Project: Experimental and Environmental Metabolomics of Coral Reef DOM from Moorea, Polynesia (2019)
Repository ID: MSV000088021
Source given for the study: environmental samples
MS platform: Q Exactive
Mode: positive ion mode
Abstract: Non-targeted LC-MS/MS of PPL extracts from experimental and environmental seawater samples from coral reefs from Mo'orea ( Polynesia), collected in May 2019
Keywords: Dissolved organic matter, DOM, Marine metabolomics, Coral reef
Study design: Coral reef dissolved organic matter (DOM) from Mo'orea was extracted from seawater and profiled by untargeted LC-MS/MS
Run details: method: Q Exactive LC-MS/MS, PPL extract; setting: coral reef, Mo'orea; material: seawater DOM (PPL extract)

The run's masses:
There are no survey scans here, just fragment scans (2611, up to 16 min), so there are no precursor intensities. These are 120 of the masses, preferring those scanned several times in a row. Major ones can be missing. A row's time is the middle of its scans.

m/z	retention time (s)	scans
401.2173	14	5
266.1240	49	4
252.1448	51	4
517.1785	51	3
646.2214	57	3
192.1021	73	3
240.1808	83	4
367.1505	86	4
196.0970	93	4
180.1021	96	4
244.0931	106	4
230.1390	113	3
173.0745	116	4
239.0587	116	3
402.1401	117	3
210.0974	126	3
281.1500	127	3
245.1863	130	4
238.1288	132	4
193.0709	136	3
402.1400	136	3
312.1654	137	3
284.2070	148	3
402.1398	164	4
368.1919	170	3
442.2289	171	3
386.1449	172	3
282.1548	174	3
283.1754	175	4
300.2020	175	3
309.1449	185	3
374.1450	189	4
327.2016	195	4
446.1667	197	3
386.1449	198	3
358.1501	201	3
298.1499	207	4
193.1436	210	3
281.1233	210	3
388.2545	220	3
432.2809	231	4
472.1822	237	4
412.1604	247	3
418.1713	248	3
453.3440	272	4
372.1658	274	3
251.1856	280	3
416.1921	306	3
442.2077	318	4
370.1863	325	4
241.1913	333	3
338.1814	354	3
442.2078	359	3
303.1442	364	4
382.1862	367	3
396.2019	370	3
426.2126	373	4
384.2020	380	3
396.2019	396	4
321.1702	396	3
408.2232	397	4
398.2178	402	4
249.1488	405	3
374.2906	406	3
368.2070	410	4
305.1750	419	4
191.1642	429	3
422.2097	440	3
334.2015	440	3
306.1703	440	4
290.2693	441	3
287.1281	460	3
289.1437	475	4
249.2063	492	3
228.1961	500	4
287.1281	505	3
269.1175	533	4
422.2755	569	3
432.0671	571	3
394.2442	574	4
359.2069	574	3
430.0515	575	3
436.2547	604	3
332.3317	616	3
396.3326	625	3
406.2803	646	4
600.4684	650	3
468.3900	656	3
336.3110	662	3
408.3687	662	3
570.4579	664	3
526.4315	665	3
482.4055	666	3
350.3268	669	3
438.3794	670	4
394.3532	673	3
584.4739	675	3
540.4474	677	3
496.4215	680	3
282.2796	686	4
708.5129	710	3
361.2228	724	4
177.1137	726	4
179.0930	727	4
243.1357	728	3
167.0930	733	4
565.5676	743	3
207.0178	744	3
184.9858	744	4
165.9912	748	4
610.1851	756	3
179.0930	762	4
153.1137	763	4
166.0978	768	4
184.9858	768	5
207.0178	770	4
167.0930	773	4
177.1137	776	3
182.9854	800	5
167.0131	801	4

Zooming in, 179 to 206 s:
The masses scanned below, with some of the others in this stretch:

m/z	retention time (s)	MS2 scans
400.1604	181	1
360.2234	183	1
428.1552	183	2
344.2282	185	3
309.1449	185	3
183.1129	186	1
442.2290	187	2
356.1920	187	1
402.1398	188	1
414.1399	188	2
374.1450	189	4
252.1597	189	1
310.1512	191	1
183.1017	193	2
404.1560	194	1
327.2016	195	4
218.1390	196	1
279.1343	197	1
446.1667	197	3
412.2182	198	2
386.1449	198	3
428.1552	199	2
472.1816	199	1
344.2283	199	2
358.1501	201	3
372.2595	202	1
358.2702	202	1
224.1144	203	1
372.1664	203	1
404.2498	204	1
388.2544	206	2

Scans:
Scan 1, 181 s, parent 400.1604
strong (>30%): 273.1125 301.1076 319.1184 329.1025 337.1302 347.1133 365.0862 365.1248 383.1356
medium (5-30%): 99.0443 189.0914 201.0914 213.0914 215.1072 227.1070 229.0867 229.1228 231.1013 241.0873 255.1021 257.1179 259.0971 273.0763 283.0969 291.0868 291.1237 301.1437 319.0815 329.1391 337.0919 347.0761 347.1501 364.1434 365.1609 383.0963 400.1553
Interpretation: Ion C18H26NO9+, likely [M+NH4]+ of C18H22O9; structure open. (p = 0.99).
Peak formulas, by exact mass: 365.1248: C18H21O8+ (H2O + NH3 lost); 347.1133: C18H19O7+ (2 H2O + NH3 lost); 337.0919: C16H17O8+; 329.1025: C18H17O6+; 319.1184: C17H19O6+; 319.0815: C16H15O7+; 301.1076: C17H17O5+; 291.1237: C16H19O5+; 291.0868: C15H15O6+; 283.0969: C17H15O4+; 273.1125: C16H17O4+; 273.0763: C15H13O5+; 259.0971: C15H15O4+; 257.1179: C16H17O3+; 255.1021: C16H15O3+; 231.1013: C14H15O3+; 229.1228: C15H17O2+; 227.1070: C15H15O2+; 215.1072: C14H15O2+; 213.0914: C14H13O2+; 201.0914: C13H13O2+; 189.0914: C12H13O2+; 99.0443: C5H7O2+

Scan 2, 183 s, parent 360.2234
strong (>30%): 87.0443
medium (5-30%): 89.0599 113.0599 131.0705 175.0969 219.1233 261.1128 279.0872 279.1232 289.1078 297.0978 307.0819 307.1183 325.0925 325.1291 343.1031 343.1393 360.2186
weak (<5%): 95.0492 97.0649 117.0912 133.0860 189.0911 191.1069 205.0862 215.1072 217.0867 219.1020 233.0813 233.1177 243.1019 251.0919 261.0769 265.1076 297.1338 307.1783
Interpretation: Ion formula C14H34NO9+; adduct and structure open. Another ion of the same compound would help confirm this. (p = 0.95).
Peak formulas, by exact mass: 175.0969: C8H15O4+; 131.0705: C6H11O3+; 113.0599: C6H9O2+; 95.0492: C6H7O+; 89.0599: C4H9O2+; 87.0443: C4H7O2+

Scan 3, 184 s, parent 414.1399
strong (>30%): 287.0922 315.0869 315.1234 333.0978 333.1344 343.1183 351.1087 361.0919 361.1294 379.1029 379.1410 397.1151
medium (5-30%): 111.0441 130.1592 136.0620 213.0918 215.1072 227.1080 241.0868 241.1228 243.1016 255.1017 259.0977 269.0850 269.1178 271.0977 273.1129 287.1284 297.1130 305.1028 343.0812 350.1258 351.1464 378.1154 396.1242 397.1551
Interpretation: Ion C18H24NO10+, likely [M+NH4]+ of C18H20O10; structure open. (p = 0.89).
Peak formulas, by exact mass: 379.1029: C18H19O9+ (H2O + NH3 lost); 361.0919: C18H17O8+ (2 H2O + NH3 lost); 351.1087: C17H19O8+ (CH5NO2 lost); 343.0812: C18H15O7+; 333.0978: C17H17O7+; 315.0869: C17H15O6+; 305.1028: C16H17O6+; 287.1284: C17H19O4+; 287.0922: C16H15O5+; 273.1129: C16H17O4+; 271.0977: C16H15O4+; 269.1178: C17H17O3+; 259.0977: C15H15O4+; 255.1017: C16H15O3+; 243.1016: C15H15O3+; 241.1228: C16H17O2+; 241.0868: C15H13O3+; 227.1080: C15H15O2+; 215.1072: C14H15O2+; 213.0918: C14H13O2+; 111.0441: C6H7O2+

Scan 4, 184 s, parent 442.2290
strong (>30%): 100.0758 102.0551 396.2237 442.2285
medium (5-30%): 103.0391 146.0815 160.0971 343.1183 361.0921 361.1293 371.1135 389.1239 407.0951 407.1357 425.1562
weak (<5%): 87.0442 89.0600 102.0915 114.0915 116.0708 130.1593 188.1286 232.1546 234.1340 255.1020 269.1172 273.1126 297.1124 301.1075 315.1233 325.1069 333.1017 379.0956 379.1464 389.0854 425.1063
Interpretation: Ion formula probably C18H36NO11+. Another ion of the same compound would help confirm this. (p = 0.58).
Peak formulas, by exact mass: 442.2285: C18H36NO11+ precursor; 396.2237: C17H34NO9+ (CH2O2 lost); 234.1340: C10H20NO5+; 188.1286: C9H18NO3+; 160.0971: C7H14NO3+; 146.0815: C6H12NO3+; 130.1593: C8H20N+; 116.0708: C5H10NO2+; 114.0915: C6H12NO+; 103.0391: C4H7O3+; 102.0551: C4H8NO2+; 100.0758: C5H10NO+; 89.0600: C4H9O2+; 87.0442: C4H7O2+

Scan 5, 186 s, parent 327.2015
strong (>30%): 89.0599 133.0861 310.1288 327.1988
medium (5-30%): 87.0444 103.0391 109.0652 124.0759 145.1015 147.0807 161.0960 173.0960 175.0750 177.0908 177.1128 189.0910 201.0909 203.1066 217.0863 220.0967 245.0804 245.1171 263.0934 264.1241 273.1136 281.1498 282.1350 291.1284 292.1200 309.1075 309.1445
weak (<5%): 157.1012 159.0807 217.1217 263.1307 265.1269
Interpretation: Tentatively heptaethylene glycol, OCCOCCOCCOCCOCCOCCOCCO or a related isomer (C14H30O8, [M+H]+). (p = 0.67).
Peak formulas, by exact mass: 327.1988: C14H31O8+ precursor; 177.1128: C8H17O4+; 177.0908: C11H13O2+; 175.0750: C11H11O2+; 173.0960: C12H13O+; 161.0960: C11H13O+; 159.0807: C11H11O+; 157.1012: C12H13+; 147.0807: C10H11O+; 145.1015: C11H13+; 133.0861: C6H13O3+; 109.0652: C7H9O+; 103.0391: C4H7O3+; 89.0599: C4H9O2+; 87.0444: C4H7O2+
Ranked candidates for C14H30O8 [M+H]+: heptaethylene glycol, OCCOCCOCCOCCOCCOCCOCCO (0.13); none of these (0.87)

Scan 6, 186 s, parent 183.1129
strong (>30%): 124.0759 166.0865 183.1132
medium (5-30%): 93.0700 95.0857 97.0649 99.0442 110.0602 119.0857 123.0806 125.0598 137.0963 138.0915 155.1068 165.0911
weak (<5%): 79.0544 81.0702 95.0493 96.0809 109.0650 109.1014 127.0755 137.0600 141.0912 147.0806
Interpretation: Ion C9H15N2O2+, likely [M+H]+ of C9H14N2O2; structure open. (p = 0.81).
Peak formulas, by exact mass: 183.1132: C9H15N2O2+ precursor; 166.0865: C9H12NO2+ (NH3 lost); 138.0915: C8H12NO+ (CH3NO lost); 127.0755: C7H11O2+ (C2H4N2 lost); 125.0598: C7H9O2+ (C2H6N2 lost); 124.0759: C7H10NO+ (C2H5NO lost); 123.0806: C8H11O+ (CH4N2O lost); 110.0602: C6H8NO+ (C3H7NO lost); 99.0442: C5H7O2+ (C4H8N2 lost); 97.0649: C6H9O+ (C3H6N2O lost); 96.0809: C6H10N+ (C3H5NO2 lost); 95.0857: C7H11+ (C2H4N2O2 lost); 93.0700: C7H9+ (C2H6N2O2 lost); 81.0702: C6H9+

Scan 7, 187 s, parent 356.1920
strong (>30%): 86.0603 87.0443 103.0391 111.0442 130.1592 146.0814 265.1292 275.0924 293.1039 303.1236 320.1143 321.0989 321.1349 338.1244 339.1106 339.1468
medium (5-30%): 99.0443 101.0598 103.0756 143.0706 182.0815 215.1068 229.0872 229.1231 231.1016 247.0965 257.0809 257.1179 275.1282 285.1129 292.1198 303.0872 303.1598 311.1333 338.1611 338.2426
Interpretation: Ion formula probably C14H30NO9+. A better scan would help confirm this. Much of the strong signal is not assigned to this ion.

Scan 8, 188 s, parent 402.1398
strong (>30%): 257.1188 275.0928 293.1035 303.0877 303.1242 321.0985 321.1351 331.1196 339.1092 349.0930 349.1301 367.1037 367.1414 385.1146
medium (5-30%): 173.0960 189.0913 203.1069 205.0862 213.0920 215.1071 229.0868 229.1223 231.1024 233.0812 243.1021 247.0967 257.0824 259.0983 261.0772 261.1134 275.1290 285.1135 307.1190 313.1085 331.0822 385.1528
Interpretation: Ion C17H24NO10+, likely [M+NH4]+ of C17H20O10; structure open.

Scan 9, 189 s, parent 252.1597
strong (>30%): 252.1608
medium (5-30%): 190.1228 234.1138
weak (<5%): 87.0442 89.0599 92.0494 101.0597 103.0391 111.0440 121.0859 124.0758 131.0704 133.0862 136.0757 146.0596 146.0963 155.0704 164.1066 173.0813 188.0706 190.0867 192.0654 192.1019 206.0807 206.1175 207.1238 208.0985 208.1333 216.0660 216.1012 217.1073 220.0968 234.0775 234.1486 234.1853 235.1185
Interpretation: Ion formula probably C14H22NO3+. (p = 0.83).
Peak formulas, by exact mass: 252.1608: C14H22NO3+ precursor; 234.1486: C14H20NO2+ (H2O lost); 208.1333: C12H18NO2+ (C2H4O lost); 206.1175: C12H16NO2+ (C2H6O lost); 192.1019: C11H14NO2+ (C3H8O lost); 190.1228: C12H16NO+ (C2H6O2 lost); 190.0867: C11H12NO2+; 164.1066: C10H14NO+ (C4H8O2 lost); 155.0704: C8H11O3+ (C6H11N lost); 146.0963: C10H12N+; 136.0757: C8H10NO+; 131.0704: C6H11O3+; 124.0758: C7H10NO+; 121.0859: C5H13O3+; 111.0440: C6H7O2+; 103.0391: C4H7O3+; 101.0597: C5H9O2+; 92.0494: C6H6N+; 87.0442: C4H7O2+

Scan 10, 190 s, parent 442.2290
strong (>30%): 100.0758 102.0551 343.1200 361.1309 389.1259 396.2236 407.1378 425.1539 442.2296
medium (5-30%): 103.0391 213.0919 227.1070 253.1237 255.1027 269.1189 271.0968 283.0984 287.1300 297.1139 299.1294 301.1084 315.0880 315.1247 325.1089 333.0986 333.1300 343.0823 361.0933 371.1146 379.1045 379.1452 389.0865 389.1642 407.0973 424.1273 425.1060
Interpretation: Ion formula probably C18H36NO11+. Another ion of the same compound would help confirm this. Much of the strong signal is not assigned to this ion.

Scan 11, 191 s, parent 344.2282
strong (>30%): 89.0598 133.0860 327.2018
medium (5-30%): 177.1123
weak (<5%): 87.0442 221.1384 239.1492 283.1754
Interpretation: C14H30O8, seen as [M+NH4]+; assigned to heptaethylene glycol, OCCOCCOCCOCCOCCOCCOCCO. (p = 0.96).
Peak formulas, by exact mass: 327.2018: C14H31O8+ (NH3 lost); 177.1123: C8H17O4+ from *CCOCCOCCOCCO; 133.0860: C6H13O3+ from *CCOCCOCCO; 89.0598: C4H9O2+ from *CCOCCO
Ranked candidates for C14H30O8 [M+NH4]+: heptaethylene glycol, OCCOCCOCCOCCOCCOCCOCCO (0.96); none of these (0.04)

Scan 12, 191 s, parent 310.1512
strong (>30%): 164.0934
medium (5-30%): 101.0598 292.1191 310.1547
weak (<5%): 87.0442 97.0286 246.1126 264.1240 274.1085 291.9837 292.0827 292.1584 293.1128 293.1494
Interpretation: Ion formula C13H20N5O4+; adduct and structure open. (p = 0.99).
Peak formulas, by exact mass: 310.1547: C13H20N5O4+ precursor; 164.0934: C7H10N5+; 101.0598: C5H9O2+

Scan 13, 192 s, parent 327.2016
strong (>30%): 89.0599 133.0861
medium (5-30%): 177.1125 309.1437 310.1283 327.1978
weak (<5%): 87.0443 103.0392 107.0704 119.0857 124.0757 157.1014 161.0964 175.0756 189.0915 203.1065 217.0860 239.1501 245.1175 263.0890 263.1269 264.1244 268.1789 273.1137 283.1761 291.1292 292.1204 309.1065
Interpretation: Tentatively heptaethylene glycol, OCCOCCOCCOCCOCCOCCOCCO or a related isomer (C14H30O8, [M+H]+). (p = 0.70).
Peak formulas, by exact mass: 177.1125: C8H17O4+; 133.0861: C6H13O3+; 103.0392: C4H7O3+; 89.0599: C4H9O2+
Ranked candidates for C14H30O8 [M+H]+: heptaethylene glycol, OCCOCCOCCOCCOCCOCCOCCO (0.14); none of these (0.86)

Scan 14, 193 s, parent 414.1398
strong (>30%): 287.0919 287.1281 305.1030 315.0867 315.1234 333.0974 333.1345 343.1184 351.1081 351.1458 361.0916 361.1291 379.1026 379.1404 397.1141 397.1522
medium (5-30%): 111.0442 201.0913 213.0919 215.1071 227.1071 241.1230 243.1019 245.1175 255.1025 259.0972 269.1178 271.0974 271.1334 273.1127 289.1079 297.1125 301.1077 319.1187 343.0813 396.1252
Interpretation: Ion C18H24NO10+, likely [M+NH4]+ of C18H20O10; structure open. (p = 0.89).
Peak formulas, by exact mass: 397.1141: C18H21O10+ (NH3 lost); 379.1026: C18H19O9+ (H2O + NH3 lost); 361.0916: C18H17O8+ (2 H2O + NH3 lost); 351.1081: C17H19O8+ (CH5NO2 lost); 343.0813: C18H15O7+; 333.0974: C17H17O7+; 319.1187: C17H19O6+ (CH5NO4 lost); 315.0867: C17H15O6+; 305.1030: C16H17O6+; 301.1077: C17H17O5+; 289.1079: C16H17O5+; 287.1281: C17H19O4+; 287.0919: C16H15O5+; 273.1127: C16H17O4+; 271.1334: C17H19O3+; 271.0974: C16H15O4+; 269.1178: C17H17O3+; 259.0972: C15H15O4+; 255.1025: C16H15O3+; 245.1175: C15H17O3+; 243.1019: C15H15O3+; 241.1230: C16H17O2+; 227.1071: C15H15O2+; 215.1071: C14H15O2+; 213.0919: C14H13O2+; 201.0913: C13H13O2+; 111.0442: C6H7O2+

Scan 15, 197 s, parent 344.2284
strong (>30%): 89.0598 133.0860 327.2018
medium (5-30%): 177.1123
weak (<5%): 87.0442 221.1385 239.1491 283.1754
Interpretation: Appears at about the same time as scan 5, and together they fit one molecule, C14H30O8, as [M+H]+ there and [M+NH4]+ here. C14H30O8, seen as [M+NH4]+; assigned to heptaethylene glycol, OCCOCCOCCOCCOCCOCCOCCO. (p = 0.96).
Peak formulas, by exact mass: 327.2018: C14H31O8+ (NH3 lost); 177.1123: C8H17O4+ from *CCOCCOCCOCCO; 133.0860: C6H13O3+ from *CCOCCOCCO; 89.0598: C4H9O2+ from *CCOCCO
Ranked candidates for C14H30O8 [M+NH4]+: heptaethylene glycol, OCCOCCOCCOCCOCCOCCOCCO (0.96); none of these (0.04)

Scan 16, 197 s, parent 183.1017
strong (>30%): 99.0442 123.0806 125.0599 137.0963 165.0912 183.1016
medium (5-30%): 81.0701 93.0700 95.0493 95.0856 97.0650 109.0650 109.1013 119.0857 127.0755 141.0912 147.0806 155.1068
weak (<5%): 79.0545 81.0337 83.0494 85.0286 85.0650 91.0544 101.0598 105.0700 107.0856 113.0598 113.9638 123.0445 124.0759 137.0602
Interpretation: Ion formula C10H15O3+; adduct and structure open. (p = 1.00).
Peak formulas, by exact mass: 183.1016: C10H15O3+ precursor; 165.0912: C10H13O2+ (H2O lost); 155.1068: C9H15O2+ (CO lost); 147.0806: C10H11O+ (2 H2O lost); 141.0912: C8H13O2+ (C2H2O lost); 137.0963: C9H13O+ (CH2O2 lost); 127.0755: C7H11O2+ (C3H4O lost); 125.0599: C7H9O2+ (C3H6O lost); 123.0806: C8H11O+ (C2H4O2 lost); 119.0857: C9H11+ (CH2O2 + H2O lost); 109.1013: C8H13+ (C2H2O3 lost); 109.0650: C7H9O+ (C3H6O2 lost); 105.0700: C8H9+ (C2H6O3 lost); 99.0442: C5H7O2+ (C5H8O lost); 97.0650: C6H9O+ (C4H6O2 lost); 95.0856: C7H11+ (C3H4O3 lost); 95.0493: C6H7O+ (C4H8O2 lost); 93.0700: C7H9+ (C3H6O3 lost); 85.0650: C5H9O+ (C5H6O2 lost); 81.0701: C6H9+

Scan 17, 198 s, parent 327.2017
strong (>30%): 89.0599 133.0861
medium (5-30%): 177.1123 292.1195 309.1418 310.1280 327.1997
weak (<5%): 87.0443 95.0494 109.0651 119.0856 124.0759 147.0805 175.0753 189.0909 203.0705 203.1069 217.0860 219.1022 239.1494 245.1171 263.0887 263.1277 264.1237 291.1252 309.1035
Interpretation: Elutes with scan 15, and together they fit one molecule, C14H30O8, as [M+NH4]+ there and [M+H]+ here. Tentatively heptaethylene glycol, OCCOCCOCCOCCOCCOCCOCCO or a related isomer (C14H30O8, [M+H]+). (p = 0.70).
Peak formulas, by exact mass: 327.1997: C14H31O8+ precursor; 177.1123: C8H17O4+; 133.0861: C6H13O3+; 89.0599: C4H9O2+
Ranked candidates for C14H30O8 [M+H]+: heptaethylene glycol, OCCOCCOCCOCCOCCOCCOCCO (0.14); none of these (0.86)

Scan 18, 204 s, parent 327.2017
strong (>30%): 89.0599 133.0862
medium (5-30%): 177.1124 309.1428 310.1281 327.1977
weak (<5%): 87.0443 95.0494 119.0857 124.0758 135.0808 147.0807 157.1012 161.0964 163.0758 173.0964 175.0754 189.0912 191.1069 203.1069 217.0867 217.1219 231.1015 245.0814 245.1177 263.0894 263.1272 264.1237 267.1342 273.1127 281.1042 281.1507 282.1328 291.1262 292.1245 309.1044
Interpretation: Comes out with scan 15, and the two masses fit one molecule, C14H30O8, as [M+NH4]+ there and [M+H]+ here. Tentatively heptaethylene glycol, OCCOCCOCCOCCOCCOCCOCCO or a related isomer (C14H30O8, [M+H]+). (p = 0.69).
Peak formulas, by exact mass: 177.1124: C8H17O4+; 133.0862: C6H13O3+; 89.0599: C4H9O2+
Ranked candidates for C14H30O8 [M+H]+: heptaethylene glycol, OCCOCCOCCOCCOCCOCCOCCO (0.14); none of these (0.86)

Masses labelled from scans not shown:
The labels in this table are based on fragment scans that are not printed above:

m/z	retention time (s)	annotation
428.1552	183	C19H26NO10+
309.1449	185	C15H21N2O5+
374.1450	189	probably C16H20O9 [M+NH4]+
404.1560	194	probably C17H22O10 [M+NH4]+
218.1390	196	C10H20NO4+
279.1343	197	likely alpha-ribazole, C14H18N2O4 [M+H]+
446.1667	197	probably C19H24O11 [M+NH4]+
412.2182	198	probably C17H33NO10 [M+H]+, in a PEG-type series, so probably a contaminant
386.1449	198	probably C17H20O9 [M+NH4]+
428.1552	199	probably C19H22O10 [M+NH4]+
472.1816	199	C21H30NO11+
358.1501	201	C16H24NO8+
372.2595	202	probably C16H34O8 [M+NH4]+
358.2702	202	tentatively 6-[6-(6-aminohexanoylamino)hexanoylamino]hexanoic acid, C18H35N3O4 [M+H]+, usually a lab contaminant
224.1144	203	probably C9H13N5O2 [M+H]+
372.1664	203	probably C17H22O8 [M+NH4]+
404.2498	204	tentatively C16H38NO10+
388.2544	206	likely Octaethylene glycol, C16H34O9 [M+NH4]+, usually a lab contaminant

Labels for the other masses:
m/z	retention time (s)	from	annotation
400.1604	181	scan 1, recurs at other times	probably C18H22O9 [M+NH4]+ (perhaps background, or a peak's tail)
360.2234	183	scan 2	probably C14H34NO9+
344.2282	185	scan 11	heptaethylene glycol, C14H30O8 [M+NH4]+, usually a lab contaminant
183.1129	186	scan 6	probably C9H14N2O2 [M+H]+
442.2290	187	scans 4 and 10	tentatively C18H36NO11+
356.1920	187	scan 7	tentatively C14H30NO9+ (the spectrum may be mixed)
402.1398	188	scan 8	probably C17H20O10 [M+NH4]+
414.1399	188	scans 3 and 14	probably C18H20O10 [M+NH4]+
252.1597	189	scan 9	tentatively C14H22NO3+
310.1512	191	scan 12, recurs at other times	C13H20N5O4+ (perhaps background, or a peak's tail)
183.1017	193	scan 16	C10H15O3+
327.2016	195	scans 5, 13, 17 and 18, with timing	probably [M+H]+ of the molecule that gives 344.2283 (heptaethylene glycol), usually a lab contaminant
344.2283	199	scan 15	heptaethylene glycol, C14H30O8 [M+NH4]+, usually a lab contaminant

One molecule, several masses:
- At 199 s, 2 masses probably come from one molecule, heptaethylene glycol (C14H30O8), usually a lab contaminant: 344.2283 [M+NH4]+ and 327.2016 [M+H]+.